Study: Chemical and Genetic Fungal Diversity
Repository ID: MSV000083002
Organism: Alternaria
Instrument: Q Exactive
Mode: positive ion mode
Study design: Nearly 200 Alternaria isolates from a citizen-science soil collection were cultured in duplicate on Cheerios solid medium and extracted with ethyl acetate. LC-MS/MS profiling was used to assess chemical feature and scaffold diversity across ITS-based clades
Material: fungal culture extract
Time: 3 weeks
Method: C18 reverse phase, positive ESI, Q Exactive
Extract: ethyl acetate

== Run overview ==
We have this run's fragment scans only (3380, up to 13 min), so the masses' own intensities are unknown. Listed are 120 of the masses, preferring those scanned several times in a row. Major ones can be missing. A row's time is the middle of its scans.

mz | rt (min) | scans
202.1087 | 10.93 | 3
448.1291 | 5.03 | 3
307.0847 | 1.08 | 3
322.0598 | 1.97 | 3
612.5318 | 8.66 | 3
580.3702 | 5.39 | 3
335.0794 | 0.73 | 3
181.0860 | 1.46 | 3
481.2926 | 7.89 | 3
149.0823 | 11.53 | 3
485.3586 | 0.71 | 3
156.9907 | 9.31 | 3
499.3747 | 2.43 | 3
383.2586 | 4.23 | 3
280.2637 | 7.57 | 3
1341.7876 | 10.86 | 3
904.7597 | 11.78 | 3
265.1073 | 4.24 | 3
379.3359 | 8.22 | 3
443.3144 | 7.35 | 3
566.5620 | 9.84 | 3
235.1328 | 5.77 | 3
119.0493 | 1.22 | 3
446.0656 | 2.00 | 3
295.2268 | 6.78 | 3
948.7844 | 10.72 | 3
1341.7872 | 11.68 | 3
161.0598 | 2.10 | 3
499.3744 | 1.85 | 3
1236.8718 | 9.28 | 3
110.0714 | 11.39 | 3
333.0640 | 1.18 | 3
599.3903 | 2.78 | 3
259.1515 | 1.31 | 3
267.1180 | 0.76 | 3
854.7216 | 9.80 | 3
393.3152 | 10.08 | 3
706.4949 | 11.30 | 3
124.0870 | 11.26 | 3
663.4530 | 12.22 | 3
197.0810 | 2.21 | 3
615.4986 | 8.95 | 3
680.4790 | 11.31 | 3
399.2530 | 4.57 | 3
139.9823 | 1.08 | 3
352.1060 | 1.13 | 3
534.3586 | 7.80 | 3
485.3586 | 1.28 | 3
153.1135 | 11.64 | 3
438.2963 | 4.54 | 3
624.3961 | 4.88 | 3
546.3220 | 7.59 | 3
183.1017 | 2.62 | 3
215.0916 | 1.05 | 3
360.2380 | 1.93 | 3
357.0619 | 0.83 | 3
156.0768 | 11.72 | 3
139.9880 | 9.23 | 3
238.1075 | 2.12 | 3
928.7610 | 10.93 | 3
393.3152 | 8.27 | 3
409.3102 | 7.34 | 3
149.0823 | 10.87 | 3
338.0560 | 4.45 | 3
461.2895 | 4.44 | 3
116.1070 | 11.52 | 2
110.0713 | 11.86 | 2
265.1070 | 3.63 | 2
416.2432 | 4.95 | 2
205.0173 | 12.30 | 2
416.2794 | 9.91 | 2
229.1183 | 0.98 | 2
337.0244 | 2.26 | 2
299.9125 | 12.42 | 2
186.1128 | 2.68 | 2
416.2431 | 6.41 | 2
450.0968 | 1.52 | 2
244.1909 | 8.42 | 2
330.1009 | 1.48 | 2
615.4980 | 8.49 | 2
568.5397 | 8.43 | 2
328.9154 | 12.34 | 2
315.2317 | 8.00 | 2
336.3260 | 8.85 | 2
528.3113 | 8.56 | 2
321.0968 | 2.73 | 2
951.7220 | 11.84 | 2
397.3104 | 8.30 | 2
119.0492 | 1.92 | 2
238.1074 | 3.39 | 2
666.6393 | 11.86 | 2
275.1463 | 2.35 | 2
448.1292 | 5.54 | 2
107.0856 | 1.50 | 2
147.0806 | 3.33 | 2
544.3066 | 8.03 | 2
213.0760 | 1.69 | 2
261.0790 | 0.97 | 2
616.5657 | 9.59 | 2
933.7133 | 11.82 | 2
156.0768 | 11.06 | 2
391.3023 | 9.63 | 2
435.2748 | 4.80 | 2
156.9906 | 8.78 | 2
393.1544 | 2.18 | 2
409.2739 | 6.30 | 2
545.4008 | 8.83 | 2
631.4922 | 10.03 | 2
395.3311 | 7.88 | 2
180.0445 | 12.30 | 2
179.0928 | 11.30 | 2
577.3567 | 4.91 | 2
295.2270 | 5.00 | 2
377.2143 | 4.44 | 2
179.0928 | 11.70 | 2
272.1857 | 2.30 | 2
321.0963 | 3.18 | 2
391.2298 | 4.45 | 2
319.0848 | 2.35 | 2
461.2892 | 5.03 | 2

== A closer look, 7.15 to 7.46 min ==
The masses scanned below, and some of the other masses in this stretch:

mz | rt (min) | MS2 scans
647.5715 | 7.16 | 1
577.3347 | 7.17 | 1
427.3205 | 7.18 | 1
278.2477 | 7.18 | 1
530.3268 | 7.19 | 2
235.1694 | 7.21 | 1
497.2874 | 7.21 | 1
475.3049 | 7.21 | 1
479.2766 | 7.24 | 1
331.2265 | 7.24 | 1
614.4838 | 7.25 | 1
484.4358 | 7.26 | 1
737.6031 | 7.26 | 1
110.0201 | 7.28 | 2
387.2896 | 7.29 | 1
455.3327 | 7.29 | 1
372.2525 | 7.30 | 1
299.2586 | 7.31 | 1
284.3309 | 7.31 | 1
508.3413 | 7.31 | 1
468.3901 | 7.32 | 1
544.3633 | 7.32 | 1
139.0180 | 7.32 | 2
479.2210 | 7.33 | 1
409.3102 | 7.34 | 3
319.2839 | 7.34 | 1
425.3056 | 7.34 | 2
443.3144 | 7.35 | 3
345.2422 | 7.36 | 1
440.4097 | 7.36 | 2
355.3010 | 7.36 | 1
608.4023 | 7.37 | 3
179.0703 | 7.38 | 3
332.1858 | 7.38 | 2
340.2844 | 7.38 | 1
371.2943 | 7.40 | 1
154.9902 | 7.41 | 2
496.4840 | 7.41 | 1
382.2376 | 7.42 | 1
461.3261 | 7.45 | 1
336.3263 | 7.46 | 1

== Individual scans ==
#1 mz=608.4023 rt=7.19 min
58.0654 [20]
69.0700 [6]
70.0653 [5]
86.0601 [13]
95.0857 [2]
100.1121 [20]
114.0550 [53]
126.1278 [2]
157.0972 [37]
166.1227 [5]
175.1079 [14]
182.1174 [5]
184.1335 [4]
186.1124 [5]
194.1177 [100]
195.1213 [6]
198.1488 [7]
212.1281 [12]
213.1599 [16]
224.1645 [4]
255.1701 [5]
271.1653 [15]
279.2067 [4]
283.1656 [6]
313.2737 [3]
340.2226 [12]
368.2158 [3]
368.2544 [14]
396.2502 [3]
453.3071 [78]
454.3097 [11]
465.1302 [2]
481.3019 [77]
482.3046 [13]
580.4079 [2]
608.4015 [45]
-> C31H54N5O7+; most likely C31H53N5O7 as [M+H]+. No structure assigned. Likely class: Peptidomimetics.
Assigned peaks: 58.0654 C3H8N+; 69.0700 C5H9+; 70.0653 C4H8N+; 86.0601 C4H8NO+; 100.1121 C6H14N+; 114.0550 C5H8NO2+; 157.0972 C7H13N2O2+; 166.1227 C10H16NO+; 175.1079 C7H15N2O3+; 182.1174 C10H16NO2+; 186.1124 C9H16NO3+; 194.1177 C11H16NO2+; 198.1488 C11H20NO2+; 212.1281 C11H18NO3+; 213.1599 C11H21N2O2+; 224.1645 C13H22NO2+; 255.1701 C13H23N2O3+; 271.1653 C13H23N2O4+; 279.2067 C16H27N2O2+; 283.1656 C14H23N2O4+; 340.2226 C17H30N3O4+; 368.2544 C19H34N3O4+; 453.3071 C23H41N4O5+ (loss of C8H13NO2); 481.3019 C24H41N4O6+ (loss of C7H13NO); 608.4015 C31H54N5O7+ precursor
Possible structures for C31H53N5O7 [M+H]+ (probability): CCC(C)C1NC(=O)C2CCCN2C(=O)C(C(C)CC)OC(=O)CCNC(=O)C(C)N(C)C(=O)C(C(C)CC)N(C)C1=O, p=0.07; CCC(C)C1N=C(O)C2CCCN2C(=O)C(CC(C)C)OC(=O)CCN=C(O)C(C)N(C)C(=O)C(C(C)CC)N(C)C1=O, p=0.06; none of these, p=0.87

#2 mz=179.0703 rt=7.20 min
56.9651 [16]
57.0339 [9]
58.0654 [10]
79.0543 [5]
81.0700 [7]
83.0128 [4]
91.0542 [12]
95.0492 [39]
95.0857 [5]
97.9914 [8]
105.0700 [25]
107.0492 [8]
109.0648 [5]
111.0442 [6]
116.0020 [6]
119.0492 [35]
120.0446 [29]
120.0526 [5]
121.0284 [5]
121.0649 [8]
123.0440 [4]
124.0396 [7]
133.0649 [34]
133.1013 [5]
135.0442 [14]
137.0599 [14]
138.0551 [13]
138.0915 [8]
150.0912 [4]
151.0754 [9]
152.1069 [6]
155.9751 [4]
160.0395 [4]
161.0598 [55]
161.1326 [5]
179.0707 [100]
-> C10H11O3+; most likely C10H10O3 as [M+H]+. No structure assigned.
Assigned peaks: 57.0339 C3H5O+ (loss of C7H6O2); 79.0543 C6H7+ (loss of C4H4O3); 81.0700 C6H9+ (loss of C4H2O3); 83.0128 C4H3O2+ (loss of C6H8O); 91.0542 C7H7+ (loss of C3H4O3); 95.0492 C6H7O+ (loss of C4H4O2); 95.0857 C7H11+ (loss of C3O3); 105.0700 C8H9+ (loss of C2H2O3); 107.0492 C7H7O+ (loss of C3H4O2); 109.0648 C7H9O+ (loss of C3H2O2); 111.0442 C6H7O2+ (loss of C4H4O); 119.0492 C8H7O+ (loss of C2H4O2); 121.0284 C7H5O2+ (loss of C3H6O); 121.0649 C8H9O+ (loss of C2H2O2); 123.0440 C7H7O2+ (loss of C3H4O); 133.0649 C9H9O+ (loss of CH2O2); 135.0442 C8H7O2+ (loss of C2H4O); 137.0599 C8H9O2+ (loss of C2H2O); 151.0754 C9H11O2+ (loss of CO); 161.0598 C10H9O2+ (loss of H2O); 179.0707 C10H11O3+ precursor

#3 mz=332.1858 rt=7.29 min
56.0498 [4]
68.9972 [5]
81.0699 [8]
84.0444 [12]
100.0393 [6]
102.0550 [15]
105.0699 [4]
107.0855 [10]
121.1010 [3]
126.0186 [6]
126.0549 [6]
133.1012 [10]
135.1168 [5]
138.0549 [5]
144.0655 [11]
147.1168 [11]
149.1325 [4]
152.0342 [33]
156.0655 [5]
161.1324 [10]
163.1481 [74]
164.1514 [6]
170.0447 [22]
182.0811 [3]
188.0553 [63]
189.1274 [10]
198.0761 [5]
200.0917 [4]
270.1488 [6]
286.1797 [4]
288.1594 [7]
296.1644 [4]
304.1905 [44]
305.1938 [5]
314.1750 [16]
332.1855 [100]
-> Ion formula C19H26NO4+; adduct and structure open.
Assigned peaks: 56.0498 C3H6N+; 68.9972 C3HO2+; 81.0699 C6H9+; 84.0444 C4H6NO+; 100.0393 C4H6NO2+; 102.0550 C4H8NO2+; 105.0699 C8H9+; 107.0855 C8H11+; 121.1010 C9H13+; 126.0186 C5H4NO3+; 126.0549 C6H8NO2+; 133.1012 C10H13+ (loss of C9H13NO4); 135.1168 C10H15+ (loss of C9H11NO4); 138.0549 C7H8NO2+ (loss of C12H18O2); 144.0655 C6H10NO3+ (loss of C13H16O); 147.1168 C11H15+ (loss of C8H11NO4); 149.1325 C11H17+ (loss of C8H9NO4); 152.0342 C7H6NO3+ (loss of C12H20O); 156.0655 C7H10NO3+ (loss of C12H16O); 161.1324 C12H17+ (loss of C7H9NO4); 163.1481 C12H19+ (loss of C7H7NO4); 170.0447 C7H8NO4+ (loss of C12H18); 182.0811 C9H12NO3+ (loss of C10H14O); 189.1274 C13H17O+ (loss of C6H9NO3); 198.0761 C9H12NO4+ (loss of C10H14); 200.0917 C9H14NO4+ (loss of C10H12); 270.1488 C17H20NO2+ (loss of C2H6O2); 286.1797 C18H24NO2+ (loss of CH2O2); 288.1594 C17H22NO3+ (loss of C2H4O); 296.1644 C19H22NO2+ (loss of 2 H2O); 304.1905 C18H26NO3+ (loss of CO); 314.1750 C19H24NO3+ (loss of H2O); 332.1855 C19H26NO4+ precursor

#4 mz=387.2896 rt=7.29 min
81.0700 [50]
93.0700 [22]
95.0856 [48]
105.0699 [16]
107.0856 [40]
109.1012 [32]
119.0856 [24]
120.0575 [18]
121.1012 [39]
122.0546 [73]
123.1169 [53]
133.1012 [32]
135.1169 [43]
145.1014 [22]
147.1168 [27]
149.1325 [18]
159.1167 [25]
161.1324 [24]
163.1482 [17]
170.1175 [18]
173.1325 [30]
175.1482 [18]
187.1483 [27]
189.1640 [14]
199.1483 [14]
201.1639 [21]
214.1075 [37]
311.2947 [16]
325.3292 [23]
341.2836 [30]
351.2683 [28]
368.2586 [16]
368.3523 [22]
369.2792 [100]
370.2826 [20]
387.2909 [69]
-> C25H39O3+; most likely C25H38O3 as [M+H]+. No structure assigned.
Assigned peaks: 81.0700 C6H9+; 93.0700 C7H9+; 95.0856 C7H11+; 105.0699 C8H9+; 107.0856 C8H11+; 109.1012 C8H13+; 119.0856 C9H11+; 120.0575 C8H8O+•; 121.1012 C9H13+; 123.1169 C9H15+; 133.1012 C10H13+; 135.1169 C10H15+; 145.1014 C11H13+; 147.1168 C11H15+; 149.1325 C11H17+; 159.1167 C12H15+; 161.1324 C12H17+; 163.1482 C12H19+; 173.1325 C13H17+; 175.1482 C13H19+; 187.1483 C14H19+; 189.1640 C14H21+ (loss of C11H18O3); 199.1483 C15H19+ (loss of C10H20O3); 201.1639 C15H21+ (loss of C10H18O3); 341.2836 C24H37O+ (loss of CH2O2); 351.2683 C25H35O+ (loss of 2 H2O); 369.2792 C25H37O2+ (loss of H2O); 387.2909 C25H39O3+ precursor

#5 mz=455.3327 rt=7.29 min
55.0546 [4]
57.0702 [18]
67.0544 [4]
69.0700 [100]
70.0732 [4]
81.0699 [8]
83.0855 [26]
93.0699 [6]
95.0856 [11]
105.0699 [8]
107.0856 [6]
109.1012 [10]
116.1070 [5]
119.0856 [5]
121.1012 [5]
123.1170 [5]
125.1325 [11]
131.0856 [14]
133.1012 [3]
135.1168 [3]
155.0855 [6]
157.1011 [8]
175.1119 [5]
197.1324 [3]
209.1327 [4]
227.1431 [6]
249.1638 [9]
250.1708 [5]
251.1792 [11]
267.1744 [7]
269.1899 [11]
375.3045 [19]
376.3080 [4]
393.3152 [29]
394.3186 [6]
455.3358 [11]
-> By mass alone: 157.1011 C12H13+, 155.0855 C12H11+, 131.0856 C10H11+, 125.1325 C9H17+, 123.1170 C9H15+, 119.0856 C9H11+, 109.1012 C8H13+, 107.0856 C8H11+, 105.0699 C8H9+, 95.0856 C7H11+, 93.0699 C7H9+, 83.0855 C6H11+, 81.0699 C6H9+, 69.0700 C5H9+, 57.0702 C4H9+. Formula: undetermined. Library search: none.

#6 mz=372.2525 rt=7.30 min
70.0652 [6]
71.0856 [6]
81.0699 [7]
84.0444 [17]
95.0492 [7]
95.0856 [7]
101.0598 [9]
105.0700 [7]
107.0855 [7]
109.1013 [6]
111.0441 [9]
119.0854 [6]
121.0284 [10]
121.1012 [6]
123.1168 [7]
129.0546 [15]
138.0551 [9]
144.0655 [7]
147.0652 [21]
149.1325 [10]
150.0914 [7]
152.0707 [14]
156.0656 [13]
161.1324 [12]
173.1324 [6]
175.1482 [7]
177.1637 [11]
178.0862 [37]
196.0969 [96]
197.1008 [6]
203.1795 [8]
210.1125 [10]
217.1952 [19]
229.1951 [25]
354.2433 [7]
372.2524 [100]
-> C23H34NO3+; most likely C23H33NO3 as [M+H]+. No structure assigned.
Assigned peaks: 70.0652 C4H8N+; 71.0856 C5H11+; 81.0699 C6H9+; 84.0444 C4H6NO+; 95.0492 C6H7O+; 95.0856 C7H11+; 101.0598 C5H9O2+; 105.0700 C8H9+; 107.0855 C8H11+; 109.1013 C8H13+; 111.0441 C6H7O2+; 119.0854 C9H11+; 121.0284 C7H5O2+; 121.1012 C9H13+; 123.1168 C9H15+; 129.0546 C6H9O3+; 138.0551 C7H8NO2+; 144.0655 C6H10NO3+; 149.1325 C11H17+; 150.0914 C9H12NO+; 152.0707 C8H10NO2+; 156.0656 C7H10NO3+; 161.1324 C12H17+; 173.1324 C13H17+ (loss of C10H17NO3); 175.1482 C13H19+ (loss of C10H15NO3); 177.1637 C13H21+ (loss of C10H13NO3); 178.0862 C10H12NO2+ (loss of C13H22O); 196.0969 C10H14NO3+ (loss of C13H20); 203.1795 C15H23+ (loss of C8H11NO3); 210.1125 C11H16NO3+ (loss of C12H18); 217.1952 C16H25+ (loss of C7H9NO3); 229.1951 C17H25+ (loss of C6H9NO3); 354.2433 C23H32NO2+ (loss of H2O); 372.2524 C23H34NO3+ precursor

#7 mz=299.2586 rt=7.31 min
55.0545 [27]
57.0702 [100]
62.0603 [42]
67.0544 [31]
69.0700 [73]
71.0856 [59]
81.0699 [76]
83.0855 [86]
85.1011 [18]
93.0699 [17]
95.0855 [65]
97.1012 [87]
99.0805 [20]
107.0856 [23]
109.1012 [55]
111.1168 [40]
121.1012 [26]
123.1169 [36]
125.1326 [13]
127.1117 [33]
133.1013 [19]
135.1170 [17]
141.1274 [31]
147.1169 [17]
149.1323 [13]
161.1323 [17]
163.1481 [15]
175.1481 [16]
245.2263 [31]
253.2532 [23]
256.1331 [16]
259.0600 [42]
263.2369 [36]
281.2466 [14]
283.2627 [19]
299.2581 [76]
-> C18H35O3+; most likely C18H34O3 as [M+H]+. No structure assigned. Likely class: Fatty Acyls.
Assigned peaks: 55.0545 C4H7+; 57.0702 C4H9+; 67.0544 C5H7+; 69.0700 C5H9+; 71.0856 C5H11+; 81.0699 C6H9+; 83.0855 C6H11+; 85.1011 C6H13+; 93.0699 C7H9+; 95.0855 C7H11+; 97.1012 C7H13+; 99.0805 C6H11O+; 107.0856 C8H11+; 109.1012 C8H13+ (loss of C10H22O3); 111.1168 C8H15+ (loss of C10H20O3); 121.1012 C9H13+; 123.1169 C9H15+ (loss of C9H20O3); 125.1326 C9H17+ (loss of C9H18O3); 127.1117 C8H15O+ (loss of C10H20O2); 133.1013 C10H13+; 135.1170 C10H15+; 141.1274 C9H17O+ (loss of C9H18O2); 147.1169 C11H15+; 149.1323 C11H17+; 161.1323 C12H17+; 163.1481 C12H19+; 245.2263 C18H29+ (loss of 3 H2O); 253.2532 C17H33O+ (loss of CH2O2); 263.2369 C18H31O+ (loss of 2 H2O); 299.2581 C18H35O3+ precursor
Possible structures for C18H34O3 [M+H]+ (probability): 9-Oxooctadecanoic acid, CCCCCCCCCC(=O)CCCCCCCC(=O)O, p=0.46; 10-Oxooctadecanoic acid, CCCCCCCCC(=O)CCCCCCCCC(=O)O, p=0.05; FA 18:1+1O, CCCCCCCCC1OC1CCCCCCCC(=O)O, p=0.04; none of these, p=0.45

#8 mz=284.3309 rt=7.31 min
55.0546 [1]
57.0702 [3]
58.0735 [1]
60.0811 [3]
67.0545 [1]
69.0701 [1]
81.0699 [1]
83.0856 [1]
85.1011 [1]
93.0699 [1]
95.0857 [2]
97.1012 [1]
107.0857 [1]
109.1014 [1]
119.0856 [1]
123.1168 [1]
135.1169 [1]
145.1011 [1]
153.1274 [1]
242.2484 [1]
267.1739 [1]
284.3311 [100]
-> Tentatively cetrimonium, CCCCCCCCCCCCCCCC[N+](C)(C)C or a related isomer (C19H42N, [M]+).

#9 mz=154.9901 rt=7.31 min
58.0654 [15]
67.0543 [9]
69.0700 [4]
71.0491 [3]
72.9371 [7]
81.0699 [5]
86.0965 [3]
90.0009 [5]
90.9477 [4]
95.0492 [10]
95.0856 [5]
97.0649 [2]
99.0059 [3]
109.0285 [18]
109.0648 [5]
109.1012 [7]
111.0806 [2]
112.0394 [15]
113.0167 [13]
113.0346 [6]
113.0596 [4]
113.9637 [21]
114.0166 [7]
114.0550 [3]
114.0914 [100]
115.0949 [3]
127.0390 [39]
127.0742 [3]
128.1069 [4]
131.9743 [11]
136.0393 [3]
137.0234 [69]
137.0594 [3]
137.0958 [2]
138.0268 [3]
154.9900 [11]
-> Reads as iron adduct ion (FeC4H7N2O+). A better scan would help confirm this.

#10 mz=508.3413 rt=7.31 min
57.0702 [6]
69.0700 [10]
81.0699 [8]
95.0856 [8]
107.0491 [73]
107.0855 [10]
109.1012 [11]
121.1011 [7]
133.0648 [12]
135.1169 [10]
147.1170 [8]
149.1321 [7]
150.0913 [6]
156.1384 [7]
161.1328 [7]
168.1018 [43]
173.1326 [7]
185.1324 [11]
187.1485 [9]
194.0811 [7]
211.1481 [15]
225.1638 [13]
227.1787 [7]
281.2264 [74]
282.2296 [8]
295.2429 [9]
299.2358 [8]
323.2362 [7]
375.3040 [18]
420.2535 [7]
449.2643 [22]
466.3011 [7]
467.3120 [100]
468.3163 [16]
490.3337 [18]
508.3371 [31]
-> By mass alone: 173.1326 C13H17+, 161.1328 C12H17+, 156.1384 C9H18NO+, 150.0913 C9H12NO+, 149.1321 C11H17+, 147.1170 C11H15+, 135.1169 C10H15+, 121.1011 C9H13+, 109.1012 C8H13+, 107.0855 C8H11+, 107.0491 C7H7O+, 95.0856 C7H11+, 81.0699 C6H9+, 69.0700 C5H9+, 57.0702 C4H9+. Formula candidates: C25H51NO7P+ 0.39. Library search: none.

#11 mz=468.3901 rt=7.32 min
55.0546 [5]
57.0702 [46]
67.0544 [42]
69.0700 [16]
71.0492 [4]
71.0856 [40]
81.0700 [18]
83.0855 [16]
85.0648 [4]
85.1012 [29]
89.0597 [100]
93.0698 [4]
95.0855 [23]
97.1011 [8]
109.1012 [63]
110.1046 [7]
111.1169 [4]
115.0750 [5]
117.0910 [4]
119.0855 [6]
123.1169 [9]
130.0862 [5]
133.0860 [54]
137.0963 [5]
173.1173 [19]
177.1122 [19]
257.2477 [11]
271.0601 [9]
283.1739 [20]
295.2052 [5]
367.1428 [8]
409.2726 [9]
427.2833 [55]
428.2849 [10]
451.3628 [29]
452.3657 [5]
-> Tentatively Hexaethylene glycol monododecyl ether, CCCCCCCCCCCCOCCOCCOCCOCCOCCOCCO or a related isomer (C24H50O7, [M+NH4]+). Likely class: Organooxygen compounds. A better scan would help confirm this.
Assigned peaks: 55.0546 C4H7+; 57.0702 C4H9+; 67.0544 C5H7+; 69.0700 C5H9+; 71.0492 C4H7O+; 71.0856 C5H11+; 81.0700 C6H9+; 83.0855 C6H11+; 85.0648 C5H9O+; 85.1012 C6H13+; 93.0698 C7H9+; 95.0855 C7H11+; 97.1011 C7H13+; 109.1012 C8H13+; 111.1169 C8H15+; 115.0750 C6H11O2+; 117.0910 C6H13O2+; 119.0855 C9H11+; 123.1169 C9H15+; 137.0963 C9H13O+; 173.1173 C9H17O3+; 257.2477 C16H33O2+; 451.3628 C24H51O7+ (loss of NH3)

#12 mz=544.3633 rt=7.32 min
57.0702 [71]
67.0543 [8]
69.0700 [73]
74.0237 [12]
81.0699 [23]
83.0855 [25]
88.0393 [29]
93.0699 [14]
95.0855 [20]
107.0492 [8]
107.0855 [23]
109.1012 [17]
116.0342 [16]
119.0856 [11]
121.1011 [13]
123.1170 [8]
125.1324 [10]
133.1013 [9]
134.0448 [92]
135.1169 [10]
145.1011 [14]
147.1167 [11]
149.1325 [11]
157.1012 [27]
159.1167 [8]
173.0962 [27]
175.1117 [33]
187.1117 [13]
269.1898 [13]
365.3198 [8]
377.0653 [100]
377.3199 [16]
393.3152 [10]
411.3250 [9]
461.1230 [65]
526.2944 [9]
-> C32H50NO6+; most likely C32H49NO6 as [M+H]+. No structure assigned. A better scan would help confirm this.
Assigned peaks: 57.0702 C4H9+; 67.0543 C5H7+; 69.0700 C5H9+; 74.0237 C2H4NO2+; 81.0699 C6H9+; 83.0855 C6H11+; 88.0393 C3H6NO2+; 93.0699 C7H9+; 95.0855 C7H11+; 107.0492 C7H7O+; 107.0855 C8H11+; 109.1012 C8H13+; 116.0342 C4H6NO3+; 119.0856 C9H11+; 121.1011 C9H13+; 123.1170 C9H15+; 125.1324 C9H17+; 133.1013 C10H13+; 134.0448 C4H8NO4+; 135.1169 C10H15+; 145.1011 C11H13+; 147.1167 C11H15+; 149.1325 C11H17+; 157.1012 C12H13+; 159.1167 C12H15+; 173.0962 C12H13O+; 175.1117 C12H15O+; 187.1117 C13H15O+; 269.1898 C19H25O+; 365.3198 C27H41+ (loss of C5H9NO6); 377.3199 C28H41+ (loss of C4H9NO6); 393.3152 C28H41O+ (loss of C4H9NO5); 411.3250 C28H43O2+ (loss of C4H7NO4)

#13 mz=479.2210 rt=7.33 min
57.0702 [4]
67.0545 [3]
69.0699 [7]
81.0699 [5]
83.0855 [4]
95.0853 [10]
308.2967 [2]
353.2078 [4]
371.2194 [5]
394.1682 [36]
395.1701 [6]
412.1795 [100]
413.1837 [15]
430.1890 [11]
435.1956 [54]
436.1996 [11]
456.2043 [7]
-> By mass alone: 95.0853 C7H11+, 69.0699 C5H9+. Formula: undetermined. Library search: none.

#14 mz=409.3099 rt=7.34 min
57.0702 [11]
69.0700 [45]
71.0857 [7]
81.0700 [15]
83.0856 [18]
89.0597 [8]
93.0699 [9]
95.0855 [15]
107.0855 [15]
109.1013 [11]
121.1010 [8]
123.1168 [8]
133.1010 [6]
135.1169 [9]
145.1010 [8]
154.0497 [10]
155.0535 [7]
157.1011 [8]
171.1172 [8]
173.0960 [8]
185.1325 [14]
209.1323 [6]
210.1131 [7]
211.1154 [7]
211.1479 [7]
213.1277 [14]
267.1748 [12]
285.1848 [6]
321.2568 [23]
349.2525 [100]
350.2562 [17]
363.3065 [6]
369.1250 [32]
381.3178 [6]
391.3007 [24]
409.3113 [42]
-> Ion formula C28H41O2+; adduct and structure open.
Assigned peaks: 57.0702 C4H9+; 69.0700 C5H9+; 71.0857 C5H11+; 81.0700 C6H9+; 83.0856 C6H11+; 93.0699 C7H9+; 95.0855 C7H11+; 107.0855 C8H11+; 109.1013 C8H13+; 121.1010 C9H13+; 123.1168 C9H15+; 133.1010 C10H13+; 135.1169 C10H15+; 145.1010 C11H13+; 157.1011 C12H13+; 171.1172 C13H15+; 173.0960 C12H13O+; 185.1325 C14H17+; 209.1323 C16H17+; 211.1479 C16H19+ (loss of C12H22O2); 213.1277 C15H17O+ (loss of C13H24O); 267.1748 C19H23O+ (loss of C9H18O); 285.1848 C19H25O2+ (loss of C9H16); 321.2568 C24H33+ (loss of C4H8O2); 349.2525 C25H33O+ (loss of C3H8O); 391.3007 C28H39O+ (loss of H2O); 409.3113 C28H41O2+ precursor

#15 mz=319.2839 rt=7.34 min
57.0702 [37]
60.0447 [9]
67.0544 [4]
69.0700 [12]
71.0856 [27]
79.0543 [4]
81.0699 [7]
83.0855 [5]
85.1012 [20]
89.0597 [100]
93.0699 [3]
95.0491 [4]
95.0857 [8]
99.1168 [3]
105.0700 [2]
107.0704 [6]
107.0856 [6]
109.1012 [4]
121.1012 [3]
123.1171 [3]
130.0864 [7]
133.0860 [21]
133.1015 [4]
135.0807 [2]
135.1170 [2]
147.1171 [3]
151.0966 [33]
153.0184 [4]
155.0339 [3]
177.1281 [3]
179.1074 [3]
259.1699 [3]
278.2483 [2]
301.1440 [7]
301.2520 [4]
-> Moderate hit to Triethylene Glycol Monododecyl Ether, OCCOCCOCCOCCCCCCCCCCCC; C18H38O4 as [M+H]+. The formula is firmer than the structure. Branching and double-bond position are not determined by this spectrum.
Assigned peaks: 57.0702 C4H9+; 71.0856 C5H11+; 85.1012 C6H13+; 99.1168 C7H15+; 107.0704 C4H11O3+; 151.0966 C6H15O4+ (loss of C12H24)

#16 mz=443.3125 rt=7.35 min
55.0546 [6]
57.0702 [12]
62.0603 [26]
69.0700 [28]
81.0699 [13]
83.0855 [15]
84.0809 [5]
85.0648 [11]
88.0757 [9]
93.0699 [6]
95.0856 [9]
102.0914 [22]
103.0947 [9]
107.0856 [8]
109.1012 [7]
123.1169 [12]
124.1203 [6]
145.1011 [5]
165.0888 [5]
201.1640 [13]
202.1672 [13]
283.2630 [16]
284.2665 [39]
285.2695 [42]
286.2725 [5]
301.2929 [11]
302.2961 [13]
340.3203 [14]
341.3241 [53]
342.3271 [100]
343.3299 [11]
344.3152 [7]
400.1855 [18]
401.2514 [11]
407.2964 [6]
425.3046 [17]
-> By mass alone: 145.1011 C11H13+, 123.1169 C9H15+, 109.1012 C8H13+, 107.0856 C8H11+, 102.0914 C5H12NO+, 95.0856 C7H11+, 93.0699 C7H9+, 88.0757 C4H10NO+, 85.0648 C5H9O+, 84.0809 C5H10N+, 83.0855 C6H11+, 81.0699 C6H9+, 69.0700 C5H9+, 62.0603 C2H8NO+, 57.0702 C4H9+, 55.0546 C4H7+. Formula: undetermined. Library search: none.

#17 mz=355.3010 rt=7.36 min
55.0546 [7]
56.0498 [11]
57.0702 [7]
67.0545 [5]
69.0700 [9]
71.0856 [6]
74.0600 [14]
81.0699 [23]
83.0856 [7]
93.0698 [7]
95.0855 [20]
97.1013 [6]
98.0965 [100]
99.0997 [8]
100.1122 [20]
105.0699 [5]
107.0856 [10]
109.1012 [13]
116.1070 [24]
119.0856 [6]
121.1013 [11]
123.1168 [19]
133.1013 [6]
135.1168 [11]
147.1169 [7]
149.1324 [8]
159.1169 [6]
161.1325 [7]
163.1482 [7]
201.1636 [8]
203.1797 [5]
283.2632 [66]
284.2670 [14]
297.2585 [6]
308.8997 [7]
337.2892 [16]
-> Tentative composition C25H39O+. A better scan would help confirm this. Much of the strong signal is not assigned to this ion.

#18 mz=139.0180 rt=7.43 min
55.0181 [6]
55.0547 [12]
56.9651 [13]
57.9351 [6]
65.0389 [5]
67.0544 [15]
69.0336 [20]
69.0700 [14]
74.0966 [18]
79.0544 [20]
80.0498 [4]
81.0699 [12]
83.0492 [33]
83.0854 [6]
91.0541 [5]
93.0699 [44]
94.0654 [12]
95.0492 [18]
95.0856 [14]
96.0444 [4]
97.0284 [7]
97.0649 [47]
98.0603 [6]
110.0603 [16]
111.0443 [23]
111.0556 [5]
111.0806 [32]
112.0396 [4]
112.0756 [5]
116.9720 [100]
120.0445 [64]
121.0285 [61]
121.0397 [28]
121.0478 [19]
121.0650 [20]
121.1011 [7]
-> By mass alone: 55.0547 C4H7+. Formula: undetermined. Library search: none.

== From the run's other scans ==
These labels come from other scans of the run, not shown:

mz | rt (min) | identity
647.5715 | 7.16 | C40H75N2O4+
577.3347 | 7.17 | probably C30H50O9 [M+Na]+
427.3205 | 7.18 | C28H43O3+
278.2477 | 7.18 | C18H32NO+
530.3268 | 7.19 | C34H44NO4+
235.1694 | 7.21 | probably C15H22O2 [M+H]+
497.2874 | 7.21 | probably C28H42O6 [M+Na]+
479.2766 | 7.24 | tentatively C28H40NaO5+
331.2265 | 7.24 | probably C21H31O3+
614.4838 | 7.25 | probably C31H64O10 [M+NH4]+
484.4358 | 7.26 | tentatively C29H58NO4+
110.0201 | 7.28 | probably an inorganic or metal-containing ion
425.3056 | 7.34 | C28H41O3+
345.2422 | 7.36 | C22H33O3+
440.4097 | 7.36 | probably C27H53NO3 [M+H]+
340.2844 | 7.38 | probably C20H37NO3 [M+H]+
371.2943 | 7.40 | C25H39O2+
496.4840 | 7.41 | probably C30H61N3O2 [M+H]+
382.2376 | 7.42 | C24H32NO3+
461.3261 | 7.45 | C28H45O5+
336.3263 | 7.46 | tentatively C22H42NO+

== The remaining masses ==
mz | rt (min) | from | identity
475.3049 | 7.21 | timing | probably [M+H]+ of the molecule that gives 497.2874 (C28H42O6)
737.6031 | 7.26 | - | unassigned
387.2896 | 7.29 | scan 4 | probably C25H38O3 [M+H]+
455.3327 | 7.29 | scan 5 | unassigned
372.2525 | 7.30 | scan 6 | probably C23H33NO3 [M+H]+
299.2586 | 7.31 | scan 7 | probably C18H34O3 [M+H]+
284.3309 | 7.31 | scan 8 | tentatively cetrimonium or an isomer, C19H42N [M]+, usually a lab contaminant
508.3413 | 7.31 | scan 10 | unassigned
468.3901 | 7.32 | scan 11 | tentatively Hexaethylene glycol monododecyl ether or an isomer, C24H50O7 [M+NH4]+, usually a lab contaminant
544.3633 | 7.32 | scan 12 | probably C32H49NO6 [M+H]+
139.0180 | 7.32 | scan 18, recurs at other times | unassigned (perhaps background, or a peak's tail)
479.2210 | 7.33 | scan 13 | unassigned
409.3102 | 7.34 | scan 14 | C28H41O2+
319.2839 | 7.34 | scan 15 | tentatively Triethylene Glycol Monododecyl Ether or an isomer, C18H38O4 [M+H]+, usually a lab contaminant
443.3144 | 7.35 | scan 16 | unassigned
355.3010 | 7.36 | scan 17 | tentatively C25H39O+ (the spectrum may be mixed)
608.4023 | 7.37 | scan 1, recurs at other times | probably C31H53N5O7 [M+H]+ (perhaps background, or a peak's tail)
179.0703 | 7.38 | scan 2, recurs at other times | probably C10H10O3 [M+H]+ (perhaps background, or a peak's tail)
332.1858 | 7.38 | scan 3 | C19H26NO4+
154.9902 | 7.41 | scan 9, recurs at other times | probably an iron adduct ion (perhaps background, or a peak's tail)

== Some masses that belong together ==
- At 7.21 min, 2 masses probably come from one molecule, C28H42O6: 497.2874 [M+Na]+ and 475.3049 [M+H]+.